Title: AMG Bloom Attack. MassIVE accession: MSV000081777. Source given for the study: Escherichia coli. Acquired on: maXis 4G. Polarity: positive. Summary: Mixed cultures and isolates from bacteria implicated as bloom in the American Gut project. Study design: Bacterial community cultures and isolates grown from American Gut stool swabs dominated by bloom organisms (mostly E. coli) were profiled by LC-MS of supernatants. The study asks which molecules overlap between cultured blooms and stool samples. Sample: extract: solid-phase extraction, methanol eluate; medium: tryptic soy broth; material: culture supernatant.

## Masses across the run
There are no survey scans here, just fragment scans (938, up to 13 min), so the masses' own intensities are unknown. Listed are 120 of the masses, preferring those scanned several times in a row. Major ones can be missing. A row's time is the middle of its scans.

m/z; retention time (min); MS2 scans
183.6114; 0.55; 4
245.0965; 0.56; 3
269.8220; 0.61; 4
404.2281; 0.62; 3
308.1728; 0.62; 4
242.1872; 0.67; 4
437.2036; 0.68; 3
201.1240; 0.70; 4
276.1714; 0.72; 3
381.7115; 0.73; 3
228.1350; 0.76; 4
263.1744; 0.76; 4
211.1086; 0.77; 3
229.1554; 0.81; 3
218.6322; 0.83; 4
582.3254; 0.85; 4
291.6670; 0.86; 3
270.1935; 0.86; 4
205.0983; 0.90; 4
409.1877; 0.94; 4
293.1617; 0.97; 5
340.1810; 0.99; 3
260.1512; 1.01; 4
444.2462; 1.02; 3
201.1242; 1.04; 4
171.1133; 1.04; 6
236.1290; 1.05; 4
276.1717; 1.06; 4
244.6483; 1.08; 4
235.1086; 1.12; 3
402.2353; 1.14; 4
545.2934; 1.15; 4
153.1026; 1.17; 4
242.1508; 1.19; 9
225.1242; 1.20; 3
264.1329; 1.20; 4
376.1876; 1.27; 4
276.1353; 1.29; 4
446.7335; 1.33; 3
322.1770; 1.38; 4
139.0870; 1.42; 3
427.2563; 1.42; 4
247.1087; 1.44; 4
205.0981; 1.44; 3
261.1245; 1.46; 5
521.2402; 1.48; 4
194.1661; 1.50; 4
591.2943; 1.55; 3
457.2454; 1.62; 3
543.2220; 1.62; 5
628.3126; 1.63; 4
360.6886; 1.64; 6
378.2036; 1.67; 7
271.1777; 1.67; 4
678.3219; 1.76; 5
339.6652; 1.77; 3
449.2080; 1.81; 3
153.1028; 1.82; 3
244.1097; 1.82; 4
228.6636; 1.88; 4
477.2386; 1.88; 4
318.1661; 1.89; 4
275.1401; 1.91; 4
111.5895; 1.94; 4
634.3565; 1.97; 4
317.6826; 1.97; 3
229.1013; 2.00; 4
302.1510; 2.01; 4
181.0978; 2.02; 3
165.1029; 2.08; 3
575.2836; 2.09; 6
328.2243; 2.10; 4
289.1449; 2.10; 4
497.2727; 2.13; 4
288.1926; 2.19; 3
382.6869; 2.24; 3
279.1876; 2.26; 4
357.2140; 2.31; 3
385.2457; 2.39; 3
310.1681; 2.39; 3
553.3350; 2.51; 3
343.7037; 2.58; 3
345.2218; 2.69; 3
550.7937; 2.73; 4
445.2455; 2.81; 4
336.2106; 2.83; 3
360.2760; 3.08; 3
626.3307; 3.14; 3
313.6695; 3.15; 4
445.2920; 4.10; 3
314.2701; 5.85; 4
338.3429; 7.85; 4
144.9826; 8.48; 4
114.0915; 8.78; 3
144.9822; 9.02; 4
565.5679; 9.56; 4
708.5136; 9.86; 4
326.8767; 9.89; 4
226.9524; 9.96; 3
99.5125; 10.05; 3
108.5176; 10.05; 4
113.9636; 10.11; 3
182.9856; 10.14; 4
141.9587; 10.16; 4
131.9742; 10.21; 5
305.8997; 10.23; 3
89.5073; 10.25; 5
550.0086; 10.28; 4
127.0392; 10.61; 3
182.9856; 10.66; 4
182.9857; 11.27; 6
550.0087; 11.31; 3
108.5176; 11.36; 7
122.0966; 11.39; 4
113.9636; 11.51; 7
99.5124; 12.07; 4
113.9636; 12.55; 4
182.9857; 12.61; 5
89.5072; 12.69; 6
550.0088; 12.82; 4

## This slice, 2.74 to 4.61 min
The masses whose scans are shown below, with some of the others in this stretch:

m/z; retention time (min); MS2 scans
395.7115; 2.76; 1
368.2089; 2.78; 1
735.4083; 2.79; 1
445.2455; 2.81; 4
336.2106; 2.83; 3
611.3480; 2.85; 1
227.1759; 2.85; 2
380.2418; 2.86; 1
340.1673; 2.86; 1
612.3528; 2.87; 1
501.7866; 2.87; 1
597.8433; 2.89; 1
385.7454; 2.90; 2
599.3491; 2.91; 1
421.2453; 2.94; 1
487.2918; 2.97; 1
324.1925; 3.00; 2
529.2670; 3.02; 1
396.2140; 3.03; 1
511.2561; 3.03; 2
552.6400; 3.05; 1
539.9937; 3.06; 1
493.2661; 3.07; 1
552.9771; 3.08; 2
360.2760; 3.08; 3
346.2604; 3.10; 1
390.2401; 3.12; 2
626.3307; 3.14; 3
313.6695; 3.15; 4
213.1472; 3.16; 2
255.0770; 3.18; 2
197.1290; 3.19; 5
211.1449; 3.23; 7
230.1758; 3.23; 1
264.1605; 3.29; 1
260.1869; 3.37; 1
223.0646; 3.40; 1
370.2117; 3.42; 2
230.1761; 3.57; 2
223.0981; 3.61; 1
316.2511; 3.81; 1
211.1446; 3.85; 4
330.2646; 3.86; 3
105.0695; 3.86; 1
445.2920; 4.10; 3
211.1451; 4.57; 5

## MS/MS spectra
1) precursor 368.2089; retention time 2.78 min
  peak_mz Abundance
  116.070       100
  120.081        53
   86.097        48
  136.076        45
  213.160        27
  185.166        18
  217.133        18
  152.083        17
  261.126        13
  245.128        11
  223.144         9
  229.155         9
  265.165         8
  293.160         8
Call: Fragments with one fitting formula: 120.081 C8H10N+, 116.070 C5H10NO2+, 86.097 C5H12N+.

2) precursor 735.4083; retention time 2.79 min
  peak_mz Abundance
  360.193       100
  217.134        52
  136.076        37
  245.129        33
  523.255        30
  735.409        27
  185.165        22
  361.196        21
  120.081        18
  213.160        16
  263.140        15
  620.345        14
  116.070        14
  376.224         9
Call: [M+H]+ of C39H54N6O8; a weak lead is CC(C)CC(N)C(=O)NC(C(=O)NC(Cc1ccc(O)cc1)C(=O)N1CCCC1C(=O)NC(Cc1ccccc1)C(=O)N1CCCC1C(=O)O)C(C)C or something close to it. (p = 0.52). Likely class: Polypeptides.
Chance of each structure for C39H54N6O8 [M+H]+:
- CC(C)CC(N)C(=O)NC(C(=O)NC(Cc1ccc(O)cc1)C(=O)N1CCCC1C(=O)NC(Cc1ccccc1)C(=O)N1CCCC1C(=O)O)C(C)C, p=0.38
- CCC(C)C(NC(=O)C(N)C(C)C)C(=O)NC(Cc1ccc(O)cc1)C(=O)N1CCCC1C(=O)NC(Cc1ccccc1)C(=O)N1CCCC1C(=O)O (in silico), p=0.03
- not listed, p=0.59
Peak formulas, by exact mass:
- 116.070 = C5H10NO2+
- 120.081 = C8H10N+
- 136.076 = C8H10NO+
- 185.165 = C10H21N2O+
- 213.160 = C11H21N2O2+
- 217.134 = C13H17N2O+
- 245.129 = C14H17N2O2+
- 523.255 = C28H35N4O6+
- 620.345 = C34H46N5O6+
- 735.409 = precursor

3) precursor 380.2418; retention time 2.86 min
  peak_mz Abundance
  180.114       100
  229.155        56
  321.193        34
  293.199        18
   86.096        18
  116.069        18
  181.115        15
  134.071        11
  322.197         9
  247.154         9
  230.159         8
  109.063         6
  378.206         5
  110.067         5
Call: Fragments with one fitting formula: 116.069 C5H10NO2+, 86.096 C5H12N+.

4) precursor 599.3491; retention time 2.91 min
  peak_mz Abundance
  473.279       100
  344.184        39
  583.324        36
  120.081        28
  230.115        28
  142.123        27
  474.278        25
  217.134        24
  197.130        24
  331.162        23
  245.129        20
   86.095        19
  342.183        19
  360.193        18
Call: Fragments with one fitting formula: 120.081 C8H10N+, 86.095 C5H12N+.

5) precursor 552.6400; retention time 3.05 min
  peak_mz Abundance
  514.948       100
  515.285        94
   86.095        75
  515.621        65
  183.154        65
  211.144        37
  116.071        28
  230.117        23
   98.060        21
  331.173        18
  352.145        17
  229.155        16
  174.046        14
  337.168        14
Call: Fragments with one fitting formula: 116.071 C5H10NO2+, 86.095 C5H12N+.

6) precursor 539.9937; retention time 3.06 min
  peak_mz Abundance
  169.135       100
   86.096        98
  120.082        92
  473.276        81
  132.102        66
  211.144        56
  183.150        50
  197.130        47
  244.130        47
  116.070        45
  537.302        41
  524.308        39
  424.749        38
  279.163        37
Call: Fragments with one fitting formula: 116.070 C5H10NO2+, 86.096 C5H12N+.

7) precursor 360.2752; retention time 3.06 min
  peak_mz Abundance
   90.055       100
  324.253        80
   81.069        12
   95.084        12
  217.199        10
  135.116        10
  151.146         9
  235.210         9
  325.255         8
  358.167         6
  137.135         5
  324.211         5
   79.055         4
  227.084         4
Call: Ion formula probably C19H38NO5+. (p = 0.83).
Peak formulas, by exact mass:
- 79.055 = C6H7+
- 81.069 = C6H9+
- 90.055 = C3H8NO2+
- 95.084 = C7H11+
- 135.116 = C10H15+
- 151.146 = C11H19+
- 324.253 = C19H34NO3+ (loss of 2 H2O)

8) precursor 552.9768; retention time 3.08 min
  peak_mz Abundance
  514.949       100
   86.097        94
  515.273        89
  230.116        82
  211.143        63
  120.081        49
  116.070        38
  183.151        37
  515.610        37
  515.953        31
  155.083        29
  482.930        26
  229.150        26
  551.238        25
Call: Fragments with one fitting formula: 120.081 C8H10N+, 116.070 C5H10NO2+, 86.097 C5H12N+.

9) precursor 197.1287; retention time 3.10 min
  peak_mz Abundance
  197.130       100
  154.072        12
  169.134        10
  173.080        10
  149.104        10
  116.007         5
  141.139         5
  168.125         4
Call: Ion formula probably C10H17N2O2+. (p = 0.52).
Peak formulas, by exact mass:
- 141.139 = C8H17N2+ (loss of C2O2)
- 169.134 = C9H17N2O+ (loss of CO)
- 197.130 = precursor

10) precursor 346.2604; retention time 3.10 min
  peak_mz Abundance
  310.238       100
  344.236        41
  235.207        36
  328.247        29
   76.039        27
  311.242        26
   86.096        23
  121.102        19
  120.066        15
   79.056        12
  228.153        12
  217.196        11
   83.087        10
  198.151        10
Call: Ion formula probably C18H36NO5+. (p = 0.63).
Chance of each structure for C18H35NO5 [M+H]+:
- Broussonetine D, O=C(CCCCO)CCCCCCCCC1NC(CO)C(O)C1O, p=0.18
- Broussonetine C, O=C(CCCO)CCCCCCCCCC1NC(CO)C(O)C1O, p=0.10
- CC1NC(CCC(O)CCCCCCC(O)CC(=O)O)CCC1O, p=0.06
- not listed, p=0.66
Peak formulas, by exact mass:
- 76.039 = C2H6NO2+
- 83.087 = C6H11+
- 86.096 = C5H12N+
- 120.066 = C4H10NO3+
- 121.102 = C9H13+
- 217.196 = C16H25+
- 235.207 = C16H27O+
- 310.238 = C18H32NO3+ (loss of 2 H2O)
- 328.247 = C18H34NO4+ (loss of H2O)

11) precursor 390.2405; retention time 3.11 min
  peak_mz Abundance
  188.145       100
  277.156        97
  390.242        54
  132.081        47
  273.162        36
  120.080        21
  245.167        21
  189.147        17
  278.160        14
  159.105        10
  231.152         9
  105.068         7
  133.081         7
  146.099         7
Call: Ion formula probably C21H32N3O4+. (p = 0.78).
Peak formulas, by exact mass:
- 105.068 = C8H9+
- 120.080 = C8H10N+
- 132.081 = C9H10N+
- 273.162 = C16H21N2O2+
- 390.242 = precursor

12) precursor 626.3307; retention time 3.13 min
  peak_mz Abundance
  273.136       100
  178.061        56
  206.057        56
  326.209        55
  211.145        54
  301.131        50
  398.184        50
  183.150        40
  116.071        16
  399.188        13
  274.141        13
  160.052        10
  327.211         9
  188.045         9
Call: Likely formula C31H43N7O7 ([M+H]+, ion C31H44N7O7+). (p = 0.96).
Peak formulas, by exact mass:
- 116.071 = C5H10NO2+
- 178.061 = C8H8N3O2+
- 183.150 = C10H19N2O+
- 188.045 = C9H6N3O2+
- 211.145 = C11H19N2O2+
- 398.184 = C20H24N5O4+

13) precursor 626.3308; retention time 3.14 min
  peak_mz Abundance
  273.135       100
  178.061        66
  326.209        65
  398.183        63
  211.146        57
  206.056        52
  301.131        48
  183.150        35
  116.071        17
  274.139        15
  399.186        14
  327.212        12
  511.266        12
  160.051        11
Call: Likely formula C31H43N7O7 ([M+H]+, ion C31H44N7O7+). (p = 0.96). Likely class: Carboxylic acids and derivatives.
Peak formulas, by exact mass:
- 116.071 = C5H10NO2+
- 160.051 = C8H6N3O+
- 178.061 = C8H8N3O2+
- 183.150 = C10H19N2O+
- 206.056 = C9H8N3O3+
- 398.183 = C20H24N5O4+

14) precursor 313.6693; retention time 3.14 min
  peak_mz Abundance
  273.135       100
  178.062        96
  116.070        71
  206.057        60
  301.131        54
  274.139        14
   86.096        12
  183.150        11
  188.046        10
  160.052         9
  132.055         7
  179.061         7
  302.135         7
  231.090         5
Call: Fragments with one fitting formula: 86.096 C5H12N+.

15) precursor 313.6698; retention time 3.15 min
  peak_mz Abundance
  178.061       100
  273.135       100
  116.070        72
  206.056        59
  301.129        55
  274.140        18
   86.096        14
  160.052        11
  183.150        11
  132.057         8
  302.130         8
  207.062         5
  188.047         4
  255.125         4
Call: Fragments with one fitting formula: 86.096 C5H12N+.

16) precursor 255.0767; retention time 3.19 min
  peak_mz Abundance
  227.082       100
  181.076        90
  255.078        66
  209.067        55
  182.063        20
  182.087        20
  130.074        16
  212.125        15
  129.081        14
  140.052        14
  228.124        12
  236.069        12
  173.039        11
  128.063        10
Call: Likely formula C14H10N2O3 ([M+H]+, ion C14H11N2O3+). (p = 0.84).
Peak formulas, by exact mass:
- 181.076 = C12H9N2+ (loss of C2H2O3)
- 227.082 = C13H11N2O2+ (loss of CO)
- 255.078 = precursor

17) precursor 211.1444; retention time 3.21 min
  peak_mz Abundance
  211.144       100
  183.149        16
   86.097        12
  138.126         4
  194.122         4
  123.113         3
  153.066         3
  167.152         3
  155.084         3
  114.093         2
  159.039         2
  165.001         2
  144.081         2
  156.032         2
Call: [M+H]+ of C11H18N2O2; a weak lead is Cyclo(proline-leucine), CC(C)CC1NC(=O)C2CCCN2C1=O or something close to it. (p = 0.63). Likely class: Carboxylic acids and derivatives.
Chance of each structure for C11H18N2O2 [M+H]+:
- Cyclo(proline-leucine), CC(C)CC1NC(=O)C2CCCN2C1=O, p=0.34
- CCCCC1NC(=O)C2CCCN2C1=O, p=0.07
- not listed, p=0.59
Peak formulas, by exact mass:
- 86.097 = C5H12N+
- 138.126 = C9H16N+ (loss of C2H3NO2)
- 144.081 = C10H10N+
- 153.066 = C7H9N2O2+ (loss of C4H10)
- 183.149 = C10H19N2O+ (loss of CO)
- 211.144 = precursor

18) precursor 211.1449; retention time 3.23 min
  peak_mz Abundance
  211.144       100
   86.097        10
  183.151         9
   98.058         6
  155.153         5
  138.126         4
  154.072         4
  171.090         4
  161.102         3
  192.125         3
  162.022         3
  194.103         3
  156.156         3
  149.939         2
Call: Ion formula probably C11H19N2O2+.

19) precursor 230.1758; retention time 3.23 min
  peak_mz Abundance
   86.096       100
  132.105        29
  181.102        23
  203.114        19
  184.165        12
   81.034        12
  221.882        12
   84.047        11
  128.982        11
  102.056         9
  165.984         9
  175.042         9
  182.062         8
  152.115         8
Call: Likely formula C12H23NO3 ([M+H]+, ion C12H24NO3+).

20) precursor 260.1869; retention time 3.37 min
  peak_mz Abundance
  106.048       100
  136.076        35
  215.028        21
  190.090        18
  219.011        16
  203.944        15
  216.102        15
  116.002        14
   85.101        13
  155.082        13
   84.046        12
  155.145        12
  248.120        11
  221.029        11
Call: Fragments with one fitting formula: 85.101 C6H13+.

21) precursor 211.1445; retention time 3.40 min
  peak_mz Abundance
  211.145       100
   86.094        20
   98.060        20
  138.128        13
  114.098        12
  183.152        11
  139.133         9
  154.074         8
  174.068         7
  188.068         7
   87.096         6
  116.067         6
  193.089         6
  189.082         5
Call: Ion formula probably C11H19N2O2+.

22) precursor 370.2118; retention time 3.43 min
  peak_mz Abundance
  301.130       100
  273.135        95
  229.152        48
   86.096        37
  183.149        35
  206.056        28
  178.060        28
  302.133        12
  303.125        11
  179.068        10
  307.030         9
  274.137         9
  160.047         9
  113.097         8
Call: Ion formula probably C21H28N3O3+. Another ion of the same compound would help confirm this. (p = 0.64).
Peak formulas, by exact mass:
- 86.096 = C5H12N+
- 113.097 = C7H13O+
- 178.060 = C8H8N3O2+
- 183.149 = C10H19N2O+
- 206.056 = C9H8N3O3+
- 229.152 = C11H21N2O3+

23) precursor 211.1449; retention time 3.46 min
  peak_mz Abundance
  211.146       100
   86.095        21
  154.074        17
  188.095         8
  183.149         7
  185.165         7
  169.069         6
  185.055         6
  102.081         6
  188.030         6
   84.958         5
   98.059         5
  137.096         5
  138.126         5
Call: [M+H]+ of C11H18N2O2; a weak lead is Cyclo(proline-leucine), CC(C)CC1NC(=O)C2CCCN2C1=O or something close to it. (p = 0.63). Likely class: Carboxylic acids and derivatives.
Chance of each structure for C11H18N2O2 [M+H]+:
- Cyclo(proline-leucine), CC(C)CC1NC(=O)C2CCCN2C1=O, p=0.43
- CCCCC1NC(=O)C2CCCN2C1=O, p=0.03
- not listed, p=0.54
Peak formulas, by exact mass:
- 86.095 = C5H12N+
- 98.059 = C5H8NO+
- 137.096 = C9H13O+ (loss of C2H6N2O)
- 138.126 = C9H16N+ (loss of C2H3NO2)
- 183.149 = C10H19N2O+ (loss of CO)
- 211.146 = precursor

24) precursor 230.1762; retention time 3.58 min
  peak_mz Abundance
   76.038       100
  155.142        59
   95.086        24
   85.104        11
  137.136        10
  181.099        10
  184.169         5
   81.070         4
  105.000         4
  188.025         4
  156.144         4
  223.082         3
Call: Candidate ion formulas, none certain: C12H24NO3+, score 0.72. If right, neutral C12H23NO3, [M+H]+. Under C12H24NO3+: peaks explained: 184.169 C11H22NO+, 155.142 C10H19O+, 95.086 C7H11+, 81.070 C6H9+, 76.038 C2H6NO2+. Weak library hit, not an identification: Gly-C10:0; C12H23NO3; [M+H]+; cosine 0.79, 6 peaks.

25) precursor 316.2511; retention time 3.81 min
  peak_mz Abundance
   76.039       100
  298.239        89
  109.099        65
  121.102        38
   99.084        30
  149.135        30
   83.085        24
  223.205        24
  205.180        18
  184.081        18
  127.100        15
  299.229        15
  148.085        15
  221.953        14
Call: Ion formula probably C17H34NO4+. (p = 0.80). Likely class: Carboxylic acids and derivatives.
Peak formulas, by exact mass:
- 76.039 = C2H6NO2+
- 83.085 = C6H11+
- 109.099 = C8H13+
- 121.102 = C9H13+
- 205.180 = C11H25O3+
- 223.205 = C15H27O+ (loss of C2H7NO3)
- 298.239 = C17H32NO3+ (loss of H2O)

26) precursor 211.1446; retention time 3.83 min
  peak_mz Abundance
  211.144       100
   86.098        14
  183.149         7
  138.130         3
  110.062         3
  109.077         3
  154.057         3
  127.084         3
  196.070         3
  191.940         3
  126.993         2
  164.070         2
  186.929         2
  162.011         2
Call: Likely formula C11H18N2O2 ([M+H]+, ion C11H19N2O2+).

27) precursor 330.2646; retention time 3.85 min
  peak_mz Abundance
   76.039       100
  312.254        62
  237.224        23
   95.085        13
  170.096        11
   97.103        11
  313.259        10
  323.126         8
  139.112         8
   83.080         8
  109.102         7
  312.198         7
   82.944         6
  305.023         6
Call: Ion formula C18H36NO4+; adduct and structure open. (p = 1.00).
Chance of each structure for C18H35NO4 [M+H]+:
- 3-hydroxyhexadecanoyl glycine, CCCCCCCCCCCCCC(O)CC(=O)NCC(=O)O, p=0.14
- not listed, p=0.86
Peak formulas, by exact mass:
- 76.039 = C2H6NO2+
- 95.085 = C7H11+
- 97.103 = C7H13+
- 109.102 = C8H13+
- 139.112 = C9H15O+
- 312.254 = C18H34NO3+ (loss of H2O)

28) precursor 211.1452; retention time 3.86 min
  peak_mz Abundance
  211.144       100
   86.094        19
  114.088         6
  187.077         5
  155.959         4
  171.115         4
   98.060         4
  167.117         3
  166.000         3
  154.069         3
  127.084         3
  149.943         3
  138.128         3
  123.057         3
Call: Ion formula C11H19N2O2+; adduct and structure open. A better scan would help confirm this.

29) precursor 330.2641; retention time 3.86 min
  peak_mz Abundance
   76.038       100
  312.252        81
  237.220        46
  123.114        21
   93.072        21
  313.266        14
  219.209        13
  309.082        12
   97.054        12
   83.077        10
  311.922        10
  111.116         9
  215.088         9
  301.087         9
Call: [M+H]+ of C18H35NO4; a weak lead is 3-hydroxyhexadecanoyl glycine, CCCCCCCCCCCCCC(O)CC(=O)NCC(=O)O or something close to it. (p = 0.55). Likely class: Carboxylic acids and derivatives.
Chance of each structure for C18H35NO4 [M+H]+:
- 3-hydroxyhexadecanoyl glycine, CCCCCCCCCCCCCC(O)CC(=O)NCC(=O)O, p=0.14
- not listed, p=0.86
Peak formulas, by exact mass:
- 76.038 = C2H6NO2+
- 111.116 = C8H15+
- 219.209 = C16H27+
- 237.220 = C16H29O+ (loss of C2H7NO3)
- 312.252 = C18H34NO3+ (loss of H2O)

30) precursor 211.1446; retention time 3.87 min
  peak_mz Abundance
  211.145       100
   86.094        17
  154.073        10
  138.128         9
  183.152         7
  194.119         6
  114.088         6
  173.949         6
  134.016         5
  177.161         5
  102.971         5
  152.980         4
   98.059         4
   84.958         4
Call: Ion formula C11H19N2O2+; adduct and structure open.

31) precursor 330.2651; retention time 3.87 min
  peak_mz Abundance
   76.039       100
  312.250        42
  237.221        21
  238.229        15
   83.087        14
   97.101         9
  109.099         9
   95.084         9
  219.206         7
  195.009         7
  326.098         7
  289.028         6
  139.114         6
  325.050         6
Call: Likely formula C18H35NO4 ([M+H]+, ion C18H36NO4+). (p = 0.78). Likely class: Carboxylic acids and derivatives.
Chance of each structure for C18H35NO4 [M+H]+:
- 3-hydroxyhexadecanoyl glycine, CCCCCCCCCCCCCC(O)CC(=O)NCC(=O)O, p=0.14
- not listed, p=0.86
Peak formulas, by exact mass:
- 76.039 = C2H6NO2+
- 83.087 = C6H11+
- 95.084 = C7H11+
- 97.101 = C7H13+
- 237.221 = C16H29O+ (loss of C2H7NO3)
- 312.250 = C18H34NO3+ (loss of H2O)

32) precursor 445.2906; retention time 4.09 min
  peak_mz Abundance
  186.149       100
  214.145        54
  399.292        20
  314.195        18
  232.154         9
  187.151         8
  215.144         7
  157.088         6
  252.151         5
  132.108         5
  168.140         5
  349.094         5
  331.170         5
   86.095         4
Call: Likely formula C22H40N2O7 ([M+H]+, ion C22H41N2O7+). (p = 0.94). Likely class: Peptidomimetics.
Chance of each structure for C22H40N2O7 [M+H]+:
- Subenniatin A, CC(C)C(O)C(=O)N(C)C(C(=O)OC(C(=O)N(C)C(C(=O)O)C(C)C)C(C)C)C(C)C, p=0.06
- CC(C)CC(O)C(=O)NC(C(=O)OC(C(=O)NC(CC(C)C)C(=O)O)C(C)C)C(C)C, p=0.05
- not listed, p=0.89
Peak formulas, by exact mass:
- 86.095 = C5H12N+
- 186.149 = C10H20NO2+
- 214.145 = C11H20NO3+
- 215.144 = C15H19O+
- 232.154 = C11H22NO4+
- 314.195 = C16H28NO5+

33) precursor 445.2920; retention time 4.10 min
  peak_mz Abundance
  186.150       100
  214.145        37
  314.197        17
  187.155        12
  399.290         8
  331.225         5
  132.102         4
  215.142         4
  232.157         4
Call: Likely formula C22H40N2O7 ([M+H]+, ion C22H41N2O7+). (p = 0.98). Likely class: Peptidomimetics.
Chance of each structure for C22H40N2O7 [M+H]+:
- Subenniatin A, CC(C)C(O)C(=O)N(C)C(C(=O)OC(C(=O)N(C)C(C(=O)O)C(C)C)C(C)C)C(C)C, p=0.06
- CC(C)CC(O)C(=O)NC(C(=O)OC(C(=O)NC(CC(C)C)C(=O)O)C(C)C)C(C)C, p=0.05
- not listed, p=0.89
Peak formulas, by exact mass:
- 132.102 = C6H14NO2+
- 186.150 = C10H20NO2+
- 214.145 = C11H20NO3+
- 215.142 = C15H19O+
- 314.197 = C16H28NO5+

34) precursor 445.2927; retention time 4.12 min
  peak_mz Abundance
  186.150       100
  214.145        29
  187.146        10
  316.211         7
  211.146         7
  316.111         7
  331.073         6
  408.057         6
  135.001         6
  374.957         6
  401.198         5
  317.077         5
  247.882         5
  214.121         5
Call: Ion formula probably C22H41N2O7+. (p = 0.60).
Chance of each structure for C22H40N2O7 [M+H]+:
- Subenniatin A, CC(C)C(O)C(=O)N(C)C(C(=O)OC(C(=O)N(C)C(C(=O)O)C(C)C)C(C)C)C(C)C, p=0.20
- CC(C)CC(O)C(=O)NC(C(=O)OC(C(=O)NC(CC(C)C)C(=O)O)C(C)C)C(C)C, p=0.08
- CCCCCCNC(CCC(=O)O)C(=O)OC(=O)C(CCC(=O)O)NCCCCCC, p=0.07
- not listed, p=0.65
Peak formulas, by exact mass:
- 186.150 = C10H20NO2+
- 187.146 = C14H19+
- 211.146 = C16H19+
- 214.121 = C14H16NO+
- 214.145 = C11H20NO3+
- 316.211 = C16H30NO5+

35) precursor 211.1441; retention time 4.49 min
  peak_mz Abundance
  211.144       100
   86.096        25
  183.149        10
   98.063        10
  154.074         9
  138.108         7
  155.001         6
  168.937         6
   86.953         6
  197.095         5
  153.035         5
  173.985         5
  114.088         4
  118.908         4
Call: Likely formula C11H18N2O2 ([M+H]+, ion C11H19N2O2+).

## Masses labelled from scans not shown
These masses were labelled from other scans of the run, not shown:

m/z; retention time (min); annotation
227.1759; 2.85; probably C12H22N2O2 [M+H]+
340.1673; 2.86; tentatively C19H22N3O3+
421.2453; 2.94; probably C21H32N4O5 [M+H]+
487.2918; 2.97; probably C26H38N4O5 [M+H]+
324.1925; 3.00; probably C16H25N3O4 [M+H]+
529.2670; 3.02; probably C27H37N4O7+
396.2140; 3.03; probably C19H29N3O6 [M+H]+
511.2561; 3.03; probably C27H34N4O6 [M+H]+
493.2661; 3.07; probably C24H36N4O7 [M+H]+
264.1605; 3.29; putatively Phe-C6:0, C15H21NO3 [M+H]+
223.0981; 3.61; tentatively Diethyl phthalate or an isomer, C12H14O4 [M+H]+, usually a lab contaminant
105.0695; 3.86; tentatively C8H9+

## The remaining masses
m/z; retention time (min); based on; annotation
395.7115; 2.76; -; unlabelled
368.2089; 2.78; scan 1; unlabelled
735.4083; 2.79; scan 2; tentatively CC(C)CC(N)C(=O)NC(C(=O)NC(Cc1ccc(O)cc1)C(=O)N1CCCC1C(=O)NC(Cc1ccccc1)C(=O)N1CCCC1C(=O)O)C(C)C or an isomer, C39H54N6O8 [M+H]+
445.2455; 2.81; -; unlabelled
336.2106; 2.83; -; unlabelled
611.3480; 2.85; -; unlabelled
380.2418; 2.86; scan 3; unlabelled
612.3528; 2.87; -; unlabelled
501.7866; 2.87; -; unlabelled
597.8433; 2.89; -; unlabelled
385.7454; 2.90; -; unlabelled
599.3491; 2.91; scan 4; unlabelled
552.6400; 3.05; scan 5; unlabelled
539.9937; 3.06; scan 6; unlabelled
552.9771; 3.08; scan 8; unlabelled
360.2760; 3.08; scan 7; tentatively C19H38NO5+
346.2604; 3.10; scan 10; tentatively C18H36NO5+
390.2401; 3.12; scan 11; tentatively C21H32N3O4+
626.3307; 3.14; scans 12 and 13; probably C31H43N7O7 [M+H]+
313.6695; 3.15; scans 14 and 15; unlabelled
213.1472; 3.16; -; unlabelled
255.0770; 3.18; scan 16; probably C14H10N2O3 [M+H]+
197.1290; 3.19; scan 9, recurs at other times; tentatively C10H17N2O2+ (perhaps background, or a peak's tail)
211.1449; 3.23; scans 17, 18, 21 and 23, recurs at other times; tentatively Cyclo(proline-leucine) or an isomer, C11H18N2O2 [M+H]+ (perhaps background, or a peak's tail)
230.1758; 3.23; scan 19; probably C12H23NO3 [M+H]+
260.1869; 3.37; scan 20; unlabelled
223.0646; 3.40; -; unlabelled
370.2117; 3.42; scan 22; tentatively C21H28N3O3+
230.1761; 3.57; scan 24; unlabelled
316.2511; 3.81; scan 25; tentatively C17H34NO4+
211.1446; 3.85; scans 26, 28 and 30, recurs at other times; probably C11H18N2O2 [M+H]+ (perhaps background, or a peak's tail)
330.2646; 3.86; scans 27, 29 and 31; tentatively 3-hydroxyhexadecanoyl glycine or an isomer, C18H35NO4 [M+H]+
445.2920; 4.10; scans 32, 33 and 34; probably C22H40N2O7 [M+H]+
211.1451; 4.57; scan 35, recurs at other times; probably C11H18N2O2 [M+H]+ (perhaps background, or a peak's tail)